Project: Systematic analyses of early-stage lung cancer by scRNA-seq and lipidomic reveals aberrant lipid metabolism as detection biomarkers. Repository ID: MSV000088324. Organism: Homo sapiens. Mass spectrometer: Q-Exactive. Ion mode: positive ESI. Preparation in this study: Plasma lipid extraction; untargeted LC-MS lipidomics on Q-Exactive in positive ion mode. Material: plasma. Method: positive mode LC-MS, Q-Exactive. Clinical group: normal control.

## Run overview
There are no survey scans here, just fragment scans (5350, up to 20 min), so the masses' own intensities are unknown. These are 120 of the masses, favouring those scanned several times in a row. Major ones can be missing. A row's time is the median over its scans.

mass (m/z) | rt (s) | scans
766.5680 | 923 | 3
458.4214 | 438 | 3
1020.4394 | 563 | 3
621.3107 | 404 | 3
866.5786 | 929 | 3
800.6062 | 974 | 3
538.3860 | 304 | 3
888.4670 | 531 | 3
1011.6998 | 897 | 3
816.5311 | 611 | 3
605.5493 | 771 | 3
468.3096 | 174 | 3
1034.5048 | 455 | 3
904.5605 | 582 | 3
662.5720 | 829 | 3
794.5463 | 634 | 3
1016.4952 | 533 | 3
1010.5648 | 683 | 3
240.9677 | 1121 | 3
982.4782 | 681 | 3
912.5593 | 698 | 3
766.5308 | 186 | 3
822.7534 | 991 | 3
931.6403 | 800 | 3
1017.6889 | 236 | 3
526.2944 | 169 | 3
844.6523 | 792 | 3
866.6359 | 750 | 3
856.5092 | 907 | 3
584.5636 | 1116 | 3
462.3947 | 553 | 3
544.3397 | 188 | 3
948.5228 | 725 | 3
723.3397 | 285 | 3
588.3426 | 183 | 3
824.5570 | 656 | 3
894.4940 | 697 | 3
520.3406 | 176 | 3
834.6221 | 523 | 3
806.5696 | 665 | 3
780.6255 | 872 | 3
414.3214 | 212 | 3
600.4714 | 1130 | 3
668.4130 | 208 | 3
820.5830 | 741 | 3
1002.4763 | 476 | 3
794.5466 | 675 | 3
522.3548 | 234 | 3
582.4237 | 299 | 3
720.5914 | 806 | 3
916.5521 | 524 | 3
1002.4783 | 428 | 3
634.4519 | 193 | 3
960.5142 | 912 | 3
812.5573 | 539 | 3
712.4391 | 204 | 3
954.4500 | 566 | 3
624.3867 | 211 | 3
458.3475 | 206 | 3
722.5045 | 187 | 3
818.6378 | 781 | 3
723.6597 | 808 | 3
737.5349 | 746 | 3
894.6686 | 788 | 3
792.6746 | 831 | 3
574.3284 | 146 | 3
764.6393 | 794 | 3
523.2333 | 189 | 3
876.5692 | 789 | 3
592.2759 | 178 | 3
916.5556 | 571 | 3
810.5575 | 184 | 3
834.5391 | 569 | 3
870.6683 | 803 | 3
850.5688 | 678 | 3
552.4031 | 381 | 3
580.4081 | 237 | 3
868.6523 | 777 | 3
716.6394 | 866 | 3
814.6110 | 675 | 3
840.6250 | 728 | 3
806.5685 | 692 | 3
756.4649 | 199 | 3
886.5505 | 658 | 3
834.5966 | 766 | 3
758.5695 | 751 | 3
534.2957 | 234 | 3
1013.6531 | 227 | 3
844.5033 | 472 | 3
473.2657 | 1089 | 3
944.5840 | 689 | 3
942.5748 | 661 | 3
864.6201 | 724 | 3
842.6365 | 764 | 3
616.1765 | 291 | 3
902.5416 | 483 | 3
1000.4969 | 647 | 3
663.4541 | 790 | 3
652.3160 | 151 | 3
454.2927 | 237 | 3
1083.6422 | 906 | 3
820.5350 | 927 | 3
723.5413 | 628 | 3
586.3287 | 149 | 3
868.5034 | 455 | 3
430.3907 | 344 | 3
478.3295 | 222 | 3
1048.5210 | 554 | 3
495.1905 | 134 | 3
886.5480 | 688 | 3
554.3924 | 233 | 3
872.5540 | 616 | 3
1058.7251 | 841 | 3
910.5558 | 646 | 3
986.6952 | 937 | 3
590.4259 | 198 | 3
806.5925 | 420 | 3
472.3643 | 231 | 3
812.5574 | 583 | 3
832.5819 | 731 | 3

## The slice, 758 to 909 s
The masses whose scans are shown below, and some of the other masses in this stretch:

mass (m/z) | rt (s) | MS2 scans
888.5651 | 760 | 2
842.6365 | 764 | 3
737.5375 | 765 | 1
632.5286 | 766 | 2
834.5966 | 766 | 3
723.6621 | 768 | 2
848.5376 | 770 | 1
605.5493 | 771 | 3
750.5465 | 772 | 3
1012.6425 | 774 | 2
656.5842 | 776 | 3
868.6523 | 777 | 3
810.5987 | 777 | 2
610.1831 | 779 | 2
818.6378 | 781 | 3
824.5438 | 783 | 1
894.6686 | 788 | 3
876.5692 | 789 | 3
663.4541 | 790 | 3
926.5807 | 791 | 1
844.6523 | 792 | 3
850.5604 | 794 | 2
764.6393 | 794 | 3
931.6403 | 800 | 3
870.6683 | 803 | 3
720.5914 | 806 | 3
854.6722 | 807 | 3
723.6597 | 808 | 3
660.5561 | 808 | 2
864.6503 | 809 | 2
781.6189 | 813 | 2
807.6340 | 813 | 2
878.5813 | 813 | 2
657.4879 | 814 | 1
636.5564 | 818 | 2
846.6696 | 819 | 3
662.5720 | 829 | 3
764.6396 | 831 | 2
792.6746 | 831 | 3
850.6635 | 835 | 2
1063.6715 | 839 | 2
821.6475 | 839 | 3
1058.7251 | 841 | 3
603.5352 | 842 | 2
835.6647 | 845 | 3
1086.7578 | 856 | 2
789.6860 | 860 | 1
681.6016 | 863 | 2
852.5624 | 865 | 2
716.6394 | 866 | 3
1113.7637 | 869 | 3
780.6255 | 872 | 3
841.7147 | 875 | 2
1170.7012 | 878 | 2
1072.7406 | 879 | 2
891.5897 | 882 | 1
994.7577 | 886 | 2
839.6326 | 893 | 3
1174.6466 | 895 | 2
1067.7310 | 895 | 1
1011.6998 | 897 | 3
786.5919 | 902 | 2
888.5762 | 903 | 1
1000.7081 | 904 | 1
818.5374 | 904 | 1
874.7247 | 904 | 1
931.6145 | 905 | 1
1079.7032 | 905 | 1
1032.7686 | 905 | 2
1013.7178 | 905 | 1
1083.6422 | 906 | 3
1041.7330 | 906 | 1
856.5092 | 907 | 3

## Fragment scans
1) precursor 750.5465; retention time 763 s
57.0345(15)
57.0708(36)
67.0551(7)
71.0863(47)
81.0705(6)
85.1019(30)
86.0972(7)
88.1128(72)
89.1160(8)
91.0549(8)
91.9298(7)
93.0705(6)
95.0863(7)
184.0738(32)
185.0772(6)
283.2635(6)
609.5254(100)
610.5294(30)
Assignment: Tentative composition C43H77NO7P+. A better scan would help confirm this.
Fragment ions: 57.0345 C3H5O+; 57.0708 C4H9+; 67.0551 C5H7+; 71.0863 C5H11+; 81.0705 C6H9+; 85.1019 C6H13+; 86.0972 C5H12N+; 88.1128 C5H14N+; 91.0549 C7H7+; 93.0705 C7H9+; 95.0863 C7H11+; 184.0738 C5H15NO4P+; 283.2635 C18H35O2+

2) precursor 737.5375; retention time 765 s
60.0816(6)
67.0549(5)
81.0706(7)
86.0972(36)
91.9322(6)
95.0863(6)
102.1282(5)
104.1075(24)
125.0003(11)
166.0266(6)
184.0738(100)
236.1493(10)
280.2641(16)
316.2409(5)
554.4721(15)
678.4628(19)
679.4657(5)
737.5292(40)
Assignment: Small ions: 104.1075 C5H14NO+, 102.1282 C6H16N+, 95.0863 C7H11+, 86.0972 C5H12N+, 81.0706 C6H9+, 67.0549 C5H7+, 60.0816 C3H10N+.

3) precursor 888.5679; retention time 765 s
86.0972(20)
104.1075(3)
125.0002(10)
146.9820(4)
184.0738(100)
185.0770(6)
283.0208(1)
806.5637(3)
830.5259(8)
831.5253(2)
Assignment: Tentatively the lipid PC 42:9;O2 (C50H82NO10P, [M+H]+). A better scan would help confirm this.
Fragment ions: 86.0972 C5H12N+; 125.0002 C2H6O4P+; 184.0738 C5H15NO4P+

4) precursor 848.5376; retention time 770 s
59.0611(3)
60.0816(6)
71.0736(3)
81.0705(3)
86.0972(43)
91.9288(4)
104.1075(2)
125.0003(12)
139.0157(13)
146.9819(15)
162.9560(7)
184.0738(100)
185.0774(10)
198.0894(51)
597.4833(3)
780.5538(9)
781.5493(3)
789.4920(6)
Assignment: Small ions: 86.0972 C5H12N+, 60.0816 C3H10N+.

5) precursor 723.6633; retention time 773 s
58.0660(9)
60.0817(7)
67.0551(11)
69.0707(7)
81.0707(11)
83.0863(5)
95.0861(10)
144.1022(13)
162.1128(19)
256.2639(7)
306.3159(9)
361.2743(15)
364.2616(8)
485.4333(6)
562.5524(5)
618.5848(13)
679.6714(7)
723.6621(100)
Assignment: Small ions: 95.0861 C7H11+, 83.0863 C6H11+, 81.0707 C6H9+, 69.0707 C5H9+, 67.0551 C5H7+, 60.0817 C3H10N+, 58.0660 C3H8N+. Candidate ion formulas, none certain: C44H87N2O5+, score 0.17.

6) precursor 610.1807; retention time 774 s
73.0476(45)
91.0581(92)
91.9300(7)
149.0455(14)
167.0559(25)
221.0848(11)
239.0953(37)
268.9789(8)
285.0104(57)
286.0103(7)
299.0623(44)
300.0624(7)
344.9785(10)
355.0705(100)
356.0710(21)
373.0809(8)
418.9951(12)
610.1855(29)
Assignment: Likely siloxane background ion.

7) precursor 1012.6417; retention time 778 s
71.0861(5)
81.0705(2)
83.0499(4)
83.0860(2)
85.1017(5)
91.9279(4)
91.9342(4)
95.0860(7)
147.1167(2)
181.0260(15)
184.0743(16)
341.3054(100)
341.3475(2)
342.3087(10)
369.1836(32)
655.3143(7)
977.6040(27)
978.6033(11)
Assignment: Mass differences fit H2O + NH3 to 977.6040. Small ions: 95.0860 C7H11+, 85.1017 C6H13+, 71.0861 C5H11+.

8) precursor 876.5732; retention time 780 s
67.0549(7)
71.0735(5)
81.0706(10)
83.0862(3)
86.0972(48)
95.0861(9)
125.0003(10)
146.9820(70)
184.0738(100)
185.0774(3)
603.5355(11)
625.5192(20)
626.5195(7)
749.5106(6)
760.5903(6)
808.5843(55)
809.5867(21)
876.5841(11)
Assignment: Small ions: 95.0861 C7H11+, 86.0972 C5H12N+, 81.0706 C6H9+, 67.0549 C5H7+.

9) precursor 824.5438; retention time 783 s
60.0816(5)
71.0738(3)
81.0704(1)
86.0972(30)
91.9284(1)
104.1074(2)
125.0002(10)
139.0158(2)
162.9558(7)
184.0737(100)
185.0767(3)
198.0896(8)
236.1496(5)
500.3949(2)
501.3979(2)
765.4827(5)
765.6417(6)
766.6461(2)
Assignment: The ion is C43H80NNaO10P+. Another ion of the same compound would help confirm this.
Fragment ions: 60.0816 C3H10N+; 86.0972 C5H12N+; 236.1496 C10H22NO5+

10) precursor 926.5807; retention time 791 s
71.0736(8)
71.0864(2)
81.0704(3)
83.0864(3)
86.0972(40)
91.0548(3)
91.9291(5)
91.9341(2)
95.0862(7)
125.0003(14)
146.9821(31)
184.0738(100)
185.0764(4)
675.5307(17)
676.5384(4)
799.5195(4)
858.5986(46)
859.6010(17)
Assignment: Small ions: 95.0862 C7H11+, 86.0972 C5H12N+.

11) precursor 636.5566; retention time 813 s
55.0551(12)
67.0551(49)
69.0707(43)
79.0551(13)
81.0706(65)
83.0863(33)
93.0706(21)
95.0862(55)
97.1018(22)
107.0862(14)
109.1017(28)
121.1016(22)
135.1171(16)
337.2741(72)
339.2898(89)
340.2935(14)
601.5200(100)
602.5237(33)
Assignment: Lipid: DG 18:1_18:2 (C39H70O5, [M+NH4]+).
Fragment ions: 55.0551 C4H7+; 67.0551 C5H7+; 69.0707 C5H9+; 79.0551 C6H7+; 81.0706 C6H9+; 83.0863 C6H11+; 93.0706 C7H9+; 95.0862 C7H11+; 97.1018 C7H13+; 107.0862 C8H11+; 109.1017 C8H13+; 121.1016 C9H13+; 135.1171 C10H15+; 337.2741 C21H37O3+; 339.2898 C21H39O3+; 601.5200 C39H69O4+ loss of H2O + NH3

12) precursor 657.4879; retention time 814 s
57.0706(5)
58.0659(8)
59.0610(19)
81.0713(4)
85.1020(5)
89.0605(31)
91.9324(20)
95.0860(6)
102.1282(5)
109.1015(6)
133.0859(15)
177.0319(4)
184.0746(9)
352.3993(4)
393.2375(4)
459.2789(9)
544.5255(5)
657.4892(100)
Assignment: Comes out with scan 11, and the two masses fit one molecule, C39H70O5, as [M+NH4]+ there and [M+K]+ here. The ion is then C39H70KO5+.
Fragment ions: 57.0706 C4H9+; 81.0713 C6H9+; 85.1020 C6H13+; 95.0860 C7H11+; 109.1015 C8H13+; 177.0319 C8H10KO2+; 657.4892 precursor

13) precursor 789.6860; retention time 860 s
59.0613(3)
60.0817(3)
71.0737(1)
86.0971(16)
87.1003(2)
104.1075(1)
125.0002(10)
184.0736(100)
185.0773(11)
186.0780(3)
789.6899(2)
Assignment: Lipid: SM 40:0;O2 (C45H93N2O6P, [M+H]+).
Fragment ions: 86.0971 C5H12N+; 184.0736 C5H15NO4P+; 789.6899 precursor

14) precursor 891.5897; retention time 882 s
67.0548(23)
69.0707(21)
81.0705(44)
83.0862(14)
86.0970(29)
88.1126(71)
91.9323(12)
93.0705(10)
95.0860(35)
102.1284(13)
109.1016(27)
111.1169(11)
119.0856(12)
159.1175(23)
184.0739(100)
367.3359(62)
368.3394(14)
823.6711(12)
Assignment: Small ions: 159.1175 C12H15+, 111.1169 C8H15+, 109.1016 C8H13+, 102.1284 C6H16N+, 95.0860 C7H11+, 93.0705 C7H9+, 88.1126 C5H14N+, 86.0970 C5H12N+, 83.0862 C6H11+, 81.0705 C6H9+, 69.0707 C5H9+, 67.0548 C5H7+.

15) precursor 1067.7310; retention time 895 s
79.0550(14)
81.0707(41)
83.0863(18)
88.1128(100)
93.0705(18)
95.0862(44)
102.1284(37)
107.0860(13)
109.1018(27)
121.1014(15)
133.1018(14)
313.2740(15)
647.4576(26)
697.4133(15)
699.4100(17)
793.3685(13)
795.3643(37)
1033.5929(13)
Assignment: Small ions: 133.1018 C10H13+, 109.1018 C8H13+, 107.0860 C8H11+, 102.1284 C6H16N+, 95.0862 C7H11+, 93.0705 C7H9+, 88.1128 C5H14N+, 83.0863 C6H11+, 81.0707 C6H9+, 79.0550 C6H7+.

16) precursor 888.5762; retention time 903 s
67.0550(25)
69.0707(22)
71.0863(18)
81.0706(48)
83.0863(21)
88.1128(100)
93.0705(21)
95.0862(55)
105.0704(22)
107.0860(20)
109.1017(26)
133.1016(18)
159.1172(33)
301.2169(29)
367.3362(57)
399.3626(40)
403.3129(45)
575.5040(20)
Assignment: Small ions: 109.1017 C8H13+, 107.0860 C8H11+, 105.0704 C8H9+, 95.0862 C7H11+, 93.0705 C7H9+, 88.1128 C5H14N+, 83.0863 C6H11+, 81.0706 C6H9+, 71.0863 C5H11+, 69.0707 C5H9+, 67.0550 C5H7+.

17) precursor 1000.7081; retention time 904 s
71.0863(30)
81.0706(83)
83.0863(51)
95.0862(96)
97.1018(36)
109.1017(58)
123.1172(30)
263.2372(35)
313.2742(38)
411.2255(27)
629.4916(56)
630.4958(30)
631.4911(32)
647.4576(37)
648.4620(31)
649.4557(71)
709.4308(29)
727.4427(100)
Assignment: Small ions: 123.1172 C9H15+, 109.1017 C8H13+, 97.1018 C7H13+, 95.0862 C7H11+, 83.0863 C6H11+, 81.0706 C6H9+, 71.0863 C5H11+.

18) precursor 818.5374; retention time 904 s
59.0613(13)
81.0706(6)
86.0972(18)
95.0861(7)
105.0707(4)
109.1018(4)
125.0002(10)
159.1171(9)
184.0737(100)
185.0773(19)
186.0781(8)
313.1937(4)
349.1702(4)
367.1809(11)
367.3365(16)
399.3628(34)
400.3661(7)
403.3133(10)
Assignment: Probably PC 38:8;O, C46H76NO9P, as [M+H]+. A better scan would help confirm this.
Fragment ions: 81.0706 C6H9+; 86.0972 C5H12N+; 95.0861 C7H11+; 109.1018 C8H13+; 125.0002 C2H6O4P+; 159.1171 C12H15+; 184.0737 C5H15NO4P+; 367.3365 C27H43+; 399.3628 C28H47O+

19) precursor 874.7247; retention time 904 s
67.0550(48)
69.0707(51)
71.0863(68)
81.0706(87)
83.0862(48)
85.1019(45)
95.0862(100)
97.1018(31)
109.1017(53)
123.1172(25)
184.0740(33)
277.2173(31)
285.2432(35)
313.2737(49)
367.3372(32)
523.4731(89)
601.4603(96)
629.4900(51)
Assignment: Small ions: 123.1172 C9H15+, 109.1017 C8H13+, 97.1018 C7H13+, 95.0862 C7H11+, 85.1019 C6H13+, 83.0862 C6H11+, 81.0706 C6H9+, 71.0863 C5H11+, 69.0707 C5H9+, 67.0550 C5H7+.

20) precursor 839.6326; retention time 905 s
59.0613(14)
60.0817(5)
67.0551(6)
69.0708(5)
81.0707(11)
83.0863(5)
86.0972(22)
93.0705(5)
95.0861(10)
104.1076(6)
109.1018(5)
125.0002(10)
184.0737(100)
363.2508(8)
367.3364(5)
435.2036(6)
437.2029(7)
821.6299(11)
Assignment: Mass differences fit H2O to 821.6299. Small ions: 109.1018 C8H13+, 104.1076 C5H14NO+, 95.0861 C7H11+, 86.0972 C5H12N+, 81.0707 C6H9+, 69.0708 C5H9+, 67.0551 C5H7+, 59.0613 C2H7N2+.

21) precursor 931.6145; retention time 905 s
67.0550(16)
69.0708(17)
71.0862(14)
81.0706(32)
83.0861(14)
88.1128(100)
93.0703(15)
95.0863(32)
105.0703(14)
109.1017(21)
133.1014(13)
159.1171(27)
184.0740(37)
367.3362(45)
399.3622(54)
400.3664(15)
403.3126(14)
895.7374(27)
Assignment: Small ions: 109.1017 C8H13+, 105.0703 C8H9+, 95.0863 C7H11+, 93.0703 C7H9+, 88.1128 C5H14N+, 83.0861 C6H11+, 81.0706 C6H9+, 71.0862 C5H11+, 69.0708 C5H9+, 67.0550 C5H7+.

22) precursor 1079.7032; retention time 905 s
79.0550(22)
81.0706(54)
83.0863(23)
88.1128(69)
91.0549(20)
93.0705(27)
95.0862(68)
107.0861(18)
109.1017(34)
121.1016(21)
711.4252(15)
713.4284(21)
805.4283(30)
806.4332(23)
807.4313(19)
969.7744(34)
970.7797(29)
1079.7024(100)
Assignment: Small ions: 121.1016 C9H13+, 109.1017 C8H13+, 107.0861 C8H11+, 95.0862 C7H11+, 93.0705 C7H9+, 91.0549 C7H7+, 88.1128 C5H14N+, 83.0863 C6H11+, 81.0706 C6H9+, 79.0550 C6H7+.

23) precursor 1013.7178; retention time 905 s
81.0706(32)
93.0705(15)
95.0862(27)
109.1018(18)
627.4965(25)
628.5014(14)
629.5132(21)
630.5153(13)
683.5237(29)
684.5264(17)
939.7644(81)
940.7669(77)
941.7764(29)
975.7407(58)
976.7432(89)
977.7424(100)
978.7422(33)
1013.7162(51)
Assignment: Mass differences fit HCl to 977.7424. Small ions: 109.1018 C8H13+, 95.0862 C7H11+, 93.0705 C7H9+, 81.0706 C6H9+.

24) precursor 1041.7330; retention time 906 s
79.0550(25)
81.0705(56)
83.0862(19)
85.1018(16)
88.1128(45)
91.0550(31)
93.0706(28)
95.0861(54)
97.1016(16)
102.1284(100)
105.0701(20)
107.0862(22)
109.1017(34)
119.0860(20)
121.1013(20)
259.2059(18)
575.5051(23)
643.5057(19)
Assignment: Small ions: 119.0860 C9H11+, 109.1017 C8H13+, 107.0862 C8H11+, 102.1284 C6H16N+, 97.1016 C7H13+, 95.0861 C7H11+, 93.0706 C7H9+, 91.0550 C7H7+, 88.1128 C5H14N+, 85.1018 C6H13+, 83.0862 C6H11+, 81.0705 C6H9+, 79.0550 C6H7+.

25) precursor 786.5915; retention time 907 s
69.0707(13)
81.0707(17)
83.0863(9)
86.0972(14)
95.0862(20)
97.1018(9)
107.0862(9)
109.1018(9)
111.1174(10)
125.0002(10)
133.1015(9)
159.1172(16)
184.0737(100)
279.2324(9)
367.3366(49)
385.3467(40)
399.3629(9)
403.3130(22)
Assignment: Small ions: 111.1174 C8H15+, 109.1018 C8H13+, 107.0862 C8H11+, 97.1018 C7H13+, 95.0862 C7H11+, 86.0972 C5H12N+, 83.0863 C6H11+, 81.0707 C6H9+, 69.0707 C5H9+.

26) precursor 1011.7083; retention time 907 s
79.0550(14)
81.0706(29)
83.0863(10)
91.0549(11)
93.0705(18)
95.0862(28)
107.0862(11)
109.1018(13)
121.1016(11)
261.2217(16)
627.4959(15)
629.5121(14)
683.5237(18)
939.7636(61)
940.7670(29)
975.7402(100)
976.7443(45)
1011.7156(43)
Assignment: Mass differences fit HCl to 975.7402. Small ions: 121.1016 C9H13+, 109.1018 C8H13+, 107.0862 C8H11+, 95.0862 C7H11+, 93.0705 C7H9+, 91.0549 C7H7+, 83.0863 C6H11+, 81.0706 C6H9+, 79.0550 C6H7+.

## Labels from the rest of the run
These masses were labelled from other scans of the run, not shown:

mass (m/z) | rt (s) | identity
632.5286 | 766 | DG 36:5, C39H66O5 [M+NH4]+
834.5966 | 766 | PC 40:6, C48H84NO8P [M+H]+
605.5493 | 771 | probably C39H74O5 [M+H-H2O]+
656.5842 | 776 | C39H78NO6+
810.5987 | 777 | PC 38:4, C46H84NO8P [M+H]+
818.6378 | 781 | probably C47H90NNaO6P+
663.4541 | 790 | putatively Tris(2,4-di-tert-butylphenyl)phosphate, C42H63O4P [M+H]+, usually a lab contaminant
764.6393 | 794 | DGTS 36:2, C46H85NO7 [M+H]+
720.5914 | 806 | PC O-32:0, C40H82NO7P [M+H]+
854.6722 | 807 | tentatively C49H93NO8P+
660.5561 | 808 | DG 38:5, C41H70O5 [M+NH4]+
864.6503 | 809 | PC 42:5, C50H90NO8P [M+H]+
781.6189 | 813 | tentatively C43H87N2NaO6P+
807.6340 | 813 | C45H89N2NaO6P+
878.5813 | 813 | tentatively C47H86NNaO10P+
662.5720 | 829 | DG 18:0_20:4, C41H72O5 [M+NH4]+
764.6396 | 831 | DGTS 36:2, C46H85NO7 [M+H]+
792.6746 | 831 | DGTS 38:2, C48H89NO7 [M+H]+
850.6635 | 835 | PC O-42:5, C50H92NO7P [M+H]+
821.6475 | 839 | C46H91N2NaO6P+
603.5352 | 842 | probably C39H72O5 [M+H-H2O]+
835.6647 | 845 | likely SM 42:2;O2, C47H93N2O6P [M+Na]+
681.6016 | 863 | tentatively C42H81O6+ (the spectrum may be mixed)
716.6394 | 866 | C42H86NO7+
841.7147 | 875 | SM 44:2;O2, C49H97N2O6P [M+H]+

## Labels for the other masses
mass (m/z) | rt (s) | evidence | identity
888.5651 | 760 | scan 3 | tentatively PC 42:9;O2, C50H82NO10P [M+H]+
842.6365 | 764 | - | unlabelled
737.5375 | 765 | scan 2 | unlabelled
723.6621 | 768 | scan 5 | unlabelled
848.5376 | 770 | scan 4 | unlabelled
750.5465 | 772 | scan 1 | tentatively C43H77NO7P+
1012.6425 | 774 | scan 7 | unlabelled
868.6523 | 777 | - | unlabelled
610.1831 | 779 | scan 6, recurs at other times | probably a siloxane background ion (perhaps background, or a peak's tail)
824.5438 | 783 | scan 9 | probably C43H80NNaO10P+
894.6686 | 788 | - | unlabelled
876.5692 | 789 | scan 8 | unlabelled
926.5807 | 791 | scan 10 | unlabelled
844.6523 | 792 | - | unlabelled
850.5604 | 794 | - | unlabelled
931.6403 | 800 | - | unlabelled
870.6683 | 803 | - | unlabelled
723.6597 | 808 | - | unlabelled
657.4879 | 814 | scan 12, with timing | probably [M+K]+ of the molecule that gives 636.5564 (DG 18:1_18:2)
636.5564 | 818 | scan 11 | DG 18:1_18:2, C39H70O5 [M+NH4]+
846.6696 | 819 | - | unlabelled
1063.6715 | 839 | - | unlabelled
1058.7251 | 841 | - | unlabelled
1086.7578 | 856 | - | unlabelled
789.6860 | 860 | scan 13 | SM 40:0;O2, C45H93N2O6P [M+H]+
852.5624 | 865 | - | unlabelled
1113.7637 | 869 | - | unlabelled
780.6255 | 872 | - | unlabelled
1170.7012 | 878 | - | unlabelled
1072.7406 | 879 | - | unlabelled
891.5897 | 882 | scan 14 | unlabelled
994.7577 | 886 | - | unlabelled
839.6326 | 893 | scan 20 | unlabelled
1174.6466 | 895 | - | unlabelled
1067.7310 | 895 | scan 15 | unlabelled
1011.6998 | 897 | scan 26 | unlabelled
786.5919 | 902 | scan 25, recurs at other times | unlabelled (perhaps background, or a peak's tail)
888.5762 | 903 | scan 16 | unlabelled
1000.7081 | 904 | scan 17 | unlabelled
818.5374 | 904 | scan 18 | likely PC 38:8;O, C46H76NO9P [M+H]+
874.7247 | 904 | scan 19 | unlabelled
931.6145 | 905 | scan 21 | unlabelled
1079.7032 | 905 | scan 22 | unlabelled
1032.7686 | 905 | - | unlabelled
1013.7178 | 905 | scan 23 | unlabelled
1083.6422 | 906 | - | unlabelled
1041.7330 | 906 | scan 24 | unlabelled
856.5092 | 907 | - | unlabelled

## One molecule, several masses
- At 818 s, 2 masses probably come from one molecule, DG 18:1_18:2 (C39H70O5): 636.5564 [M+NH4]+ and 657.4879 [M+K]+.